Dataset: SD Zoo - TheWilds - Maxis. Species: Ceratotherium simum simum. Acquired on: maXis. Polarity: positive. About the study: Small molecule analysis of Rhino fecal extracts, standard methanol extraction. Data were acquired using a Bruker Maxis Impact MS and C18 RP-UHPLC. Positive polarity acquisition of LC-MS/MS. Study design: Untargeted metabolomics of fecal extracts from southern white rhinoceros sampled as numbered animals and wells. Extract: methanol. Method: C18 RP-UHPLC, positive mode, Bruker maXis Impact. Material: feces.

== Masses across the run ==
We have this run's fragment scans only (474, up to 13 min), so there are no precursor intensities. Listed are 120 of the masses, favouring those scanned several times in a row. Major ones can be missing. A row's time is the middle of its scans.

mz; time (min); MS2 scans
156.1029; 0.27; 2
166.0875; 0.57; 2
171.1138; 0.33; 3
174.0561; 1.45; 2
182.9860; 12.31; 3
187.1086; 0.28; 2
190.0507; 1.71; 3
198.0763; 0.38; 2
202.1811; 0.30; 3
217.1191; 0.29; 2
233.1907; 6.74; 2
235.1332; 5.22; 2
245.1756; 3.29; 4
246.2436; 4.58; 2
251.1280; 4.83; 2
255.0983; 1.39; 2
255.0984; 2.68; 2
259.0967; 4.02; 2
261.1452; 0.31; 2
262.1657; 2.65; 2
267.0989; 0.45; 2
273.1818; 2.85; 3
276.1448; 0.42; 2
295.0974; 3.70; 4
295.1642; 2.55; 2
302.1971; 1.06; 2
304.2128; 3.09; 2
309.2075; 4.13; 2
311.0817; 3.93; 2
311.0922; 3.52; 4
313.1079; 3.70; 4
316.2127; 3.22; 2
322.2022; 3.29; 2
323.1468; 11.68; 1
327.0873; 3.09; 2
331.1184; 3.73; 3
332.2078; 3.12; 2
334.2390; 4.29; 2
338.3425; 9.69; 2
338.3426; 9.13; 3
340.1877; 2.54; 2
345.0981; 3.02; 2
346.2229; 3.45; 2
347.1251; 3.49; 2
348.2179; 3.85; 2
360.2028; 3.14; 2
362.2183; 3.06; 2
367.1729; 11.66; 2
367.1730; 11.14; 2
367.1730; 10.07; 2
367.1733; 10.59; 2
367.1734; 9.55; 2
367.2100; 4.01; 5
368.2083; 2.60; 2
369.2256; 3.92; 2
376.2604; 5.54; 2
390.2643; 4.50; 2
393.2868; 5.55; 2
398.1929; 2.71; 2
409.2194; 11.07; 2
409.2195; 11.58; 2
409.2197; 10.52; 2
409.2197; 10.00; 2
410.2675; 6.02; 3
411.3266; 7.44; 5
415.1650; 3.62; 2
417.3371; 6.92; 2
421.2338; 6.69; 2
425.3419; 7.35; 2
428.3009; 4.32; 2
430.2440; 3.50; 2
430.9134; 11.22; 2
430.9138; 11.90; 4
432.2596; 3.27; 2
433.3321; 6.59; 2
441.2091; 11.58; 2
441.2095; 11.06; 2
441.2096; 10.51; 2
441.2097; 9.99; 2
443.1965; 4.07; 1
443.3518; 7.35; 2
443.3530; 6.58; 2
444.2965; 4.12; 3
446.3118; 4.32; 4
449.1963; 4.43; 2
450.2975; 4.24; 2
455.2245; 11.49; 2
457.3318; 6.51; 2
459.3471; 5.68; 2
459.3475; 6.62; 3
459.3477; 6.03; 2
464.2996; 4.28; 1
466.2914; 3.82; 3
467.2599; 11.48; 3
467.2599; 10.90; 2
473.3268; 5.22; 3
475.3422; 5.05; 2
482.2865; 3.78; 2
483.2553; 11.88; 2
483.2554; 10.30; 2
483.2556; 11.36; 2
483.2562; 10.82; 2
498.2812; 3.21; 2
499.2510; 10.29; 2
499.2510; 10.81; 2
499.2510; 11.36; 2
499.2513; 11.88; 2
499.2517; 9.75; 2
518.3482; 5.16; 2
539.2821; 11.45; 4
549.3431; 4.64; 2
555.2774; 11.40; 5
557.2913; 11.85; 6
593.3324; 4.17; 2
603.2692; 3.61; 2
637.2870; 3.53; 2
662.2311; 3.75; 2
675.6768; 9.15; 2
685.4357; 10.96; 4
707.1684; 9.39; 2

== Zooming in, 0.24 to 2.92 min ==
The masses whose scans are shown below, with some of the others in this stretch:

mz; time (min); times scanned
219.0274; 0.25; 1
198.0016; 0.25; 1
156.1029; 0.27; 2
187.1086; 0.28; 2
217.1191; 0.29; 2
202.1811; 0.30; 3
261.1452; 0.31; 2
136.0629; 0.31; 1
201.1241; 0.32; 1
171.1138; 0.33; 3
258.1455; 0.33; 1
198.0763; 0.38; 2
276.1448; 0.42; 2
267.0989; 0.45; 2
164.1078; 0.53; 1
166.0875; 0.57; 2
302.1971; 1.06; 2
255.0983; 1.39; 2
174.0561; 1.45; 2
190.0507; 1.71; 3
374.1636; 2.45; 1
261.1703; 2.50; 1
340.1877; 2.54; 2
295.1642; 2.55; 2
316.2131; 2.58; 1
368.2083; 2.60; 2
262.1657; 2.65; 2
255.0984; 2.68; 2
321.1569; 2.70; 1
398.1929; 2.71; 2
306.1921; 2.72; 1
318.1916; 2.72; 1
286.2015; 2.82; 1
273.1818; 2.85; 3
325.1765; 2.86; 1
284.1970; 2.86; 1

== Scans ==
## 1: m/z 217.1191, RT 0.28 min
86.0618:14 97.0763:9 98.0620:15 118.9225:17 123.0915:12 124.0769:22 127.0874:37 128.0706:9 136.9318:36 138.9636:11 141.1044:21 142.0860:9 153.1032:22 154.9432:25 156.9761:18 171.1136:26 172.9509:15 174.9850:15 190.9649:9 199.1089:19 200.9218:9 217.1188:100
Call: The ion is C9H17N2O4+. This scan alone may not settle the call.

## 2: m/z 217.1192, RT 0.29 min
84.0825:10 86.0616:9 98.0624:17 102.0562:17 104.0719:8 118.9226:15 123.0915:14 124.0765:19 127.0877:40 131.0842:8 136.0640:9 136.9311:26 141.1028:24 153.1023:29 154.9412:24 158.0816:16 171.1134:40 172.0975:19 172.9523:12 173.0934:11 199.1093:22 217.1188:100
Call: C9H17N2O4+; most likely C9H16N2O4 as [M+H]+. No structure assigned.
Annotated peaks:
  86.0616 = C4H8NO+ (loss of C5H9NO3)
  102.0562 = C4H8NO2+ (loss of C5H9NO2)
  104.0719 = C4H10NO2+ (loss of C5H7NO2)
  124.0765 = C7H10NO+ (loss of C2H7NO3)
  127.0877 = C6H11N2O+ (loss of C3H6O3)
  136.0640 = C7H8N2O+•
  141.1028 = C7H13N2O+ (loss of C2H4O3)
  158.0816 = C7H12NO3+ (loss of C2H5NO)
  171.1134 = C8H15N2O2+ (loss of CH2O2)
  172.0975 = C8H14NO3+ (loss of CH3NO)
  173.0934 = C7H13N2O3+ (loss of C2H4O)
  199.1093 = C9H15N2O3+ (loss of H2O)
  217.1188 = precursor

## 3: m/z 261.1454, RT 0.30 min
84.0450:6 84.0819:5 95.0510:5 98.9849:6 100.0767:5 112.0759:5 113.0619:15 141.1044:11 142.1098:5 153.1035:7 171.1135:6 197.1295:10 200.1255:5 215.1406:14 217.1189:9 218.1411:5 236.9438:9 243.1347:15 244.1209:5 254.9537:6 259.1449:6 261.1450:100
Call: Best ion formula, uncertain: C11H21N2O5+.
Annotated peaks:
  84.0450 = C4H6NO+ (loss of C7H15NO4)
  84.0819 = C5H10N+ (loss of C6H11NO5)
  100.0767 = C5H10NO+ (loss of C6H11NO4)
  112.0759 = C6H10NO+ (loss of C5H11NO4)
  153.1035 = C8H13N2O+ (loss of C3H8O4)
  171.1135 = C8H15N2O2+ (loss of C3H6O3)
  197.1295 = C10H17N2O2+ (loss of CH2O2 + H2O)
  215.1406 = C10H19N2O3+ (loss of CH2O2)
  217.1189 = C9H17N2O4+ (loss of C2H4O)
  218.1411 = C10H20NO4+ (loss of HNCO)
  243.1347 = C11H19N2O4+ (loss of H2O)
  244.1209 = C11H18NO5+ (loss of NH3)
  261.1450 = precursor

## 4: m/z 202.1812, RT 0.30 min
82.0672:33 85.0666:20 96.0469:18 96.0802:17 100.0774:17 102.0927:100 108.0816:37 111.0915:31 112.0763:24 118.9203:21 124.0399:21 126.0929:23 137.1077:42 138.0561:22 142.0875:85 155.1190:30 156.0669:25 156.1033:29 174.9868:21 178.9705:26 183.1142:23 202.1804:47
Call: Best ion formula, uncertain: C11H24NO2+. Much of the strong signal is not assigned to this ion.

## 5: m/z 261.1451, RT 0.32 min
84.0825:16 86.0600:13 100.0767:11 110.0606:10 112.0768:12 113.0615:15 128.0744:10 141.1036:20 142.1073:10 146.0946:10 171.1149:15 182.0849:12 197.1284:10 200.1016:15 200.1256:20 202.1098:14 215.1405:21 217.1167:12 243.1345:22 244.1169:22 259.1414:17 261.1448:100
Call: The ion is C11H21N2O5+.

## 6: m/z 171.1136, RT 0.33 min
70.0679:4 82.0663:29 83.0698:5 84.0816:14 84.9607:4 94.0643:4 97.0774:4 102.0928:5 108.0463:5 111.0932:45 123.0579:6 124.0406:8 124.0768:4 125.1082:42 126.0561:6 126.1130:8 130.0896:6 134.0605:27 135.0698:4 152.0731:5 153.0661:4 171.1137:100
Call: C8H15N2O2+; most likely C8H14N2O2 as [M+H]+. No structure assigned.
Annotated peaks:
  82.0663 = C5H8N+ (loss of C3H7NO2)
  84.0816 = C5H10N+ (loss of C3H5NO2)
  97.0774 = C5H9N2+ (loss of C3H6O2)
  102.0928 = C5H12NO+ (loss of C3H3NO)
  111.0932 = C6H11N2+ (loss of C2H4O2)
  124.0768 = C7H10NO+ (loss of CH5NO)
  125.1082 = C7H13N2+ (loss of CH2O2)
  126.0561 = C6H8NO2+ (loss of C2H7N)
  171.1137 = precursor

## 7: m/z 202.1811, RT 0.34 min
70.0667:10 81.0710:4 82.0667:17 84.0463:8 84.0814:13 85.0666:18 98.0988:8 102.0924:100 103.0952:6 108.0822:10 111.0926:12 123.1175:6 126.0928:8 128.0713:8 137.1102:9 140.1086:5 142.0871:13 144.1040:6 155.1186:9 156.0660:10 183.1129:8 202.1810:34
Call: C11H24NO2+; most likely C11H23NO2 as [M+H]+. No structure assigned.
Possible structures for C11H23NO2 [M+H]+ (probability):
  0.21 4-Hydroxy-1-(2-hydroxyethyl)-2,2,6,6-tetramethylpiperidine, CC1(C)CC(O)CC(C)(C)N1CCO
  0.79 other
Annotated peaks:
  81.0710 = C6H9+
  84.0814 = C5H10N+ (loss of C6H14O2)
  102.0924 = C5H12NO+ (loss of C6H12O)
  108.0822 = C7H10N+
  123.1175 = C9H15+
  140.1086 = C8H14NO+
  202.1810 = precursor

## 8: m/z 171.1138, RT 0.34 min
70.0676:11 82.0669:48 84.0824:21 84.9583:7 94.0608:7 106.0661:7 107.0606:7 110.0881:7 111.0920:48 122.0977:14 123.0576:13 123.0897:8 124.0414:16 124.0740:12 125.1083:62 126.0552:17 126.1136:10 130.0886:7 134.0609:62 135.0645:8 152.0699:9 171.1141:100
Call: The ion is C8H15N2O2+. This scan alone may not settle the call.

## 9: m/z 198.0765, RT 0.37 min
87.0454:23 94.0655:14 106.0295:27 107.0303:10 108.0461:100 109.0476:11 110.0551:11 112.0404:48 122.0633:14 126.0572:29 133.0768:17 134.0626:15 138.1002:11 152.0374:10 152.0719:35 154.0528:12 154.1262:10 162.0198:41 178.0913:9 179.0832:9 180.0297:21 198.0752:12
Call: C9H12NO4+; most likely C9H11NO4 as [M+H]+. No structure assigned.
Annotated peaks:
  87.0454 = C4H7O2+ (loss of C5H5NO2)
  94.0655 = C6H8N+ (loss of C3H4O4)
  106.0295 = C6H4NO+ (loss of C3H8O3)
  108.0461 = C6H6NO+ (loss of C3H6O3)
  112.0404 = C5H6NO2+ (loss of C4H6O2)
  152.0719 = C8H10NO2+ (loss of CH2O2)
  198.0752 = precursor

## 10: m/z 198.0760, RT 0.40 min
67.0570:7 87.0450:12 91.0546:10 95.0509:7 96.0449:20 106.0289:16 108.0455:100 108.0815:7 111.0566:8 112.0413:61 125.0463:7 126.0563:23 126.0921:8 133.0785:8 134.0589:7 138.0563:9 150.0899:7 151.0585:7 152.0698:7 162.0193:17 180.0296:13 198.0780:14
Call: C9H12NO4+; most likely C9H11NO4 as [M+H]+. No structure assigned.
Annotated peaks:
  87.0450 = C4H7O2+ (loss of C5H5NO2)
  91.0546 = C7H7+ (loss of C2H5NO4)
  96.0449 = C5H6NO+ (loss of C4H6O3)
  106.0289 = C6H4NO+ (loss of C3H8O3)
  108.0455 = C6H6NO+ (loss of C3H6O3)
  108.0815 = C7H10N+ (loss of C2H2O4)
  126.0563 = C6H8NO2+ (loss of C3H4O2)
  126.0921 = C7H12NO+ (loss of C2O3)
  138.0563 = C7H8NO2+ (loss of C2H4O2)
  198.0780 = precursor

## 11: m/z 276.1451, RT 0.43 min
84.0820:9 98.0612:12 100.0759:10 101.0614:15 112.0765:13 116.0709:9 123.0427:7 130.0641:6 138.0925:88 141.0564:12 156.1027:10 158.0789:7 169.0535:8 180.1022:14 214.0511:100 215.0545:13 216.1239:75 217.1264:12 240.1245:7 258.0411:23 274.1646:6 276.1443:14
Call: Best ion formula, uncertain: C12H22NO6+.
Possible structures for C12H21NO6 [M+H]+ (probability):
  0.10 CC(=O)OC1C(C)OC(O)C(OC(C)=O)C1N(C)C
  0.90 other
Annotated peaks:
  84.0820 = C5H10N+ (loss of C7H12O6)
  98.0612 = C5H8NO+ (loss of C7H14O5)
  100.0759 = C5H10NO+ (loss of C7H12O5)
  101.0614 = C5H9O2+ (loss of C7H13NO4)
  112.0765 = C6H10NO+ (loss of C6H12O5)
  116.0709 = C5H10NO2+ (loss of C7H12O4)
  138.0925 = C8H12NO+ (loss of C4H10O5)
  141.0564 = C7H9O3+ (loss of C5H13NO3)
  156.1027 = C8H14NO2+ (loss of C4H8O4)
  216.1239 = C10H18NO4+ (loss of C2H4O2)
  240.1245 = C12H18NO4+ (loss of 2 H2O)
  276.1443 = precursor

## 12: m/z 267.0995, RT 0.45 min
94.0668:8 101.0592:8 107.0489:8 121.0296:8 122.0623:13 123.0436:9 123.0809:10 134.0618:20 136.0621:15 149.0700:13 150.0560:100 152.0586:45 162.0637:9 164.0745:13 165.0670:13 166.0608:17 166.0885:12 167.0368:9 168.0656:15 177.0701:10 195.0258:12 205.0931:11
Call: Best ion formula, uncertain: C12H15N2O5+. This scan alone may not settle the call.
Annotated peaks:
  94.0668 = C6H8N+ (loss of C6H7NO5)
  121.0296 = C7H5O2+ (loss of C5H10N2O3)
  123.0809 = C8H11O+ (loss of C4H4N2O4)
  134.0618 = C8H8NO+ (loss of C4H7NO4)
  136.0621 = C4H10NO4+ (loss of C8H5NO)
  150.0560 = C8H8NO2+ (loss of C4H7NO3)
  152.0586 = C7H8N2O2+•
  165.0670 = C8H9N2O2+ (loss of C4H6O3)

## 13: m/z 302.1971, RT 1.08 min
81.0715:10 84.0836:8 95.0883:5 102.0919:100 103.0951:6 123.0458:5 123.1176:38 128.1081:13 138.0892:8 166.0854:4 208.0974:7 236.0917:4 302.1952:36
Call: Tentatively CC1(C)CC(OC(=O)CCC(=O)O)CC(C)(C)N1CCO (C15H27NO5, [M+H]+).
Possible structures for C15H27NO5 [M+H]+ (probability):
  0.62 CC1(C)CC(OC(=O)CCC(=O)O)CC(C)(C)N1CCO
  0.05 CC1(C)CC(O)CC(C)(C)N1CCOC(=O)CCC(=O)O
  0.04 CCON1C(C)(C)CC(OC(=O)CCC(=O)O)CC1(C)C
  0.03 CC(O)N1C(C)(C)CC(OC(=O)CCC(=O)O)CC1(C)C
  0.26 other
Annotated peaks:
  102.0919 = C5H12NO+
  123.1176 = C9H15+ (loss of C6H13NO5)
  128.1081 = C7H14NO+ (loss of C8H14O4)
  302.1952 = precursor

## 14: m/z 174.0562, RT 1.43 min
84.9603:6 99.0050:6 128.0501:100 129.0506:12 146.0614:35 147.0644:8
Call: Tentatively 2-quinolinecarboxylic acid, O=C(O)c1ccc2ccccc2n1 (C10H7NO2, [M+H]+).
Possible structures for C10H7NO2 [M+H]+ (probability):
  0.64 2-quinolinecarboxylic acid, O=C(O)c1ccc2ccccc2n1
  0.36 other
Annotated peaks:
  128.0501 = C9H6N+ (loss of CH2O2)
  146.0614 = C9H8NO+ (loss of CO)

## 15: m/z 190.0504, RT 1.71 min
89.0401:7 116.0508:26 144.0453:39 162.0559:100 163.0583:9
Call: Tentatively Kynurenic acid, O=C(O)c1cc(=O)c2ccccc2[nH]1 or a related isomer (C10H7NO3, [M+H]+).
Possible structures for C10H7NO3 [M+H]+ (probability):
  0.46 Kynurenic acid, O=C(O)c1cc(=O)c2ccccc2[nH]1
  0.05 8-hydroxy-2-quinolinecarboxylic acid, O=C(O)c1ccc2cccc(O)c2n1
  0.49 other
Annotated peaks:
  89.0401 = C7H5+ (loss of C3H3NO3)
  116.0508 = C8H6N+ (loss of C2H2O3)
  144.0453 = C9H6NO+ (loss of CH2O2)
  162.0559 = C9H8NO2+ (loss of CO)

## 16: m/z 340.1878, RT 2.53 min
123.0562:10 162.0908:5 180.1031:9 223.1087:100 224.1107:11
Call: Ranked ion formulas (unconfirmed): C16H26N3O5+ 0.67. The first would be C16H25N3O5 as [M+H]+. Under C16H26N3O5+: assigned product ions: 223.1087 C11H15N2O3+, 180.1031 C10H14NO2+, 123.0562 C6H7N2O+. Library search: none.

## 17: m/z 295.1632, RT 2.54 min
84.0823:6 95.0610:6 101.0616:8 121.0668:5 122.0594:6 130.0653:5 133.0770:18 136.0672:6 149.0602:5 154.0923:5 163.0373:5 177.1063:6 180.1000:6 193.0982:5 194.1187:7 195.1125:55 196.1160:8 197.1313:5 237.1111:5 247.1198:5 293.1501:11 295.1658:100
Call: C13H24N2NaO4+; most likely C13H24N2O4 as [M+Na]+. No structure assigned.
Annotated peaks:
  84.0823 = C5H10N+
  95.0610 = C5H7N2+
  122.0594 = C5H9NNaO+ (loss of C8H15NO3)
  130.0653 = C9H8N+
  133.0770 = C8H9N2+
  149.0602 = C9H9O2+
  163.0373 = C7H8NaO3+ (loss of C6H16N2O)
  180.1000 = C8H15NNaO2+ (loss of C5H9NO2)
  193.0982 = C10H13N2O2+
  194.1187 = C11H16NO2+
  195.1125 = C8H16N2NaO2+ (loss of C5H8O2)
  237.1111 = C11H18NaO4+ (loss of C2H6N2)
  295.1658 = precursor

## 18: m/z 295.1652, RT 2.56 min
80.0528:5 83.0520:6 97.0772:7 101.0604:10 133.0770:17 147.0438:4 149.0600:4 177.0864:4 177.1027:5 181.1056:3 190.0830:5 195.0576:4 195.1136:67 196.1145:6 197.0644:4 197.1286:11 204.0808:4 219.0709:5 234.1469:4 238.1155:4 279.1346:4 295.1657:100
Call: C13H24N2NaO4+; most likely C13H24N2O4 as [M+Na]+. No structure assigned. This scan alone may not settle the call.
Annotated peaks:
  97.0772 = C5H9N2+ (loss of C8H15NaO4)
  101.0604 = C5H9O2+ (loss of C8H15N2NaO2)
  133.0770 = C8H9N2+
  149.0600 = C9H9O2+
  177.1027 = C10H13N2O+
  195.1136 = C10H15N2O2+
  197.1286 = C8H18N2NaO2+ (loss of C5H6O2)
  234.1469 = C12H21NNaO2+ (loss of CH3NO2)
  279.1346 = C12H20N2NaO4+ (loss of CH4)
  295.1657 = precursor

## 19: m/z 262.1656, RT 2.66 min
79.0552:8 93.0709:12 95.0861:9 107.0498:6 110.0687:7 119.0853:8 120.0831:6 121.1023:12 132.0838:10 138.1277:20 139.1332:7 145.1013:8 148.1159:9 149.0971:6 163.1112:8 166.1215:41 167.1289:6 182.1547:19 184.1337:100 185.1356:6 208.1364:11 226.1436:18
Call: Small ions: 95.0861 C7H11+. No confident formula. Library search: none.

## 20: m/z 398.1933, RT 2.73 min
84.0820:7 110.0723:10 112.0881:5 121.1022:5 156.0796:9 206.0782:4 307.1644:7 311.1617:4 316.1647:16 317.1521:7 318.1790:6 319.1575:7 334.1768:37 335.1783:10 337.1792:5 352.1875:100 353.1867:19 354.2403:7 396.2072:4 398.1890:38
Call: Ranked ion formulas (unconfirmed): C18H28N3O7+ 0.67. The first would be C18H27N3O7 as [M+H]+. Under C18H28N3O7+: assigned product ions: 352.1875 C17H26N3O5+, 337.1792 C17H25N2O5+, 334.1768 C17H24N3O4+, 317.1521 C17H21N2O4+, 311.1617 C15H23N2O5+, 206.0782 C6H12N3O5+, 121.1022 C9H13+, 112.0881 C5H10N3+, 110.0723 C5H8N3+, 84.0820 C5H10N+. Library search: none.

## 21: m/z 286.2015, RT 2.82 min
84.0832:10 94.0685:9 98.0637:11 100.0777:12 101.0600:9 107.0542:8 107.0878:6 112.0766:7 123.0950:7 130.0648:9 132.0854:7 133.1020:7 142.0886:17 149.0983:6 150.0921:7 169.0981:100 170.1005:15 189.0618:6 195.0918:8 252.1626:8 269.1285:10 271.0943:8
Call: Best ion formula, uncertain: C15H28NO4+. Much of the strong signal is not assigned to this ion.

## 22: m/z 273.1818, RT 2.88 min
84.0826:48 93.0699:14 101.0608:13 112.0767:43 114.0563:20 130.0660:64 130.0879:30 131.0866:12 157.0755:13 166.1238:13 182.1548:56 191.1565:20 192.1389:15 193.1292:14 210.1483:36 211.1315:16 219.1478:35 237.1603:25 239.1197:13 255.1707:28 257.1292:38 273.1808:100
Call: Small ions: 130.0879 C6H12NO2+, 114.0563 C5H8NO2+, 112.0767 C6H10NO+, 101.0608 C5H9O2+, 93.0699 C7H9+. No confident formula. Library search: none.

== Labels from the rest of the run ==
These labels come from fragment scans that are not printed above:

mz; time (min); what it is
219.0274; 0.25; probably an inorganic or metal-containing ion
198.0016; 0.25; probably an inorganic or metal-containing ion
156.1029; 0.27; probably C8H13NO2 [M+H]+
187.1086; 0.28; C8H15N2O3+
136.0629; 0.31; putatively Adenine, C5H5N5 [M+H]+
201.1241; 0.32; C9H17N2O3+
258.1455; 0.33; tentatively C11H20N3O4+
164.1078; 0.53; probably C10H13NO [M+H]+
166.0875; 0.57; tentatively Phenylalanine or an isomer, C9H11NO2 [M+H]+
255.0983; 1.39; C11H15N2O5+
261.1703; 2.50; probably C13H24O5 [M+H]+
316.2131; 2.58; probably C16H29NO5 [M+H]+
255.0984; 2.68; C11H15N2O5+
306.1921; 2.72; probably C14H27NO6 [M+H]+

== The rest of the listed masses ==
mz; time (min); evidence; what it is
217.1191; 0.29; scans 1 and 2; probably C9H16N2O4 [M+H]+
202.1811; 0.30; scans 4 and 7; probably C11H23NO2 [M+H]+
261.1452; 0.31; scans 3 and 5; tentatively C11H21N2O5+
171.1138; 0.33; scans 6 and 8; probably C8H14N2O2 [M+H]+
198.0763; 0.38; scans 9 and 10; probably C9H11NO4 [M+H]+
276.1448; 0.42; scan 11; tentatively C12H22NO6+
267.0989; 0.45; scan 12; tentatively C12H15N2O5+
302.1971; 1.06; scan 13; tentatively CC1(C)CC(OC(=O)CCC(=O)O)CC(C)(C)N1CCO, C15H27NO5 [M+H]+, usually a lab contaminant
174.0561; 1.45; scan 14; tentatively 2-quinolinecarboxylic acid, C10H7NO2 [M+H]+
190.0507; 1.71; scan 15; tentatively Kynurenic acid or an isomer, C10H7NO3 [M+H]+
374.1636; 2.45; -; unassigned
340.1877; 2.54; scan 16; unassigned
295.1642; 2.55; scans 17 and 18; probably C13H24N2O4 [M+Na]+
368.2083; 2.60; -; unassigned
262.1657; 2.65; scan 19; unassigned
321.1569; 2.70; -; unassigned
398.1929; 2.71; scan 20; unassigned
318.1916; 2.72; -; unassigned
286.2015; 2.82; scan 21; tentatively C15H28NO4+ (the spectrum may be mixed)
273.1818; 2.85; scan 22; unassigned
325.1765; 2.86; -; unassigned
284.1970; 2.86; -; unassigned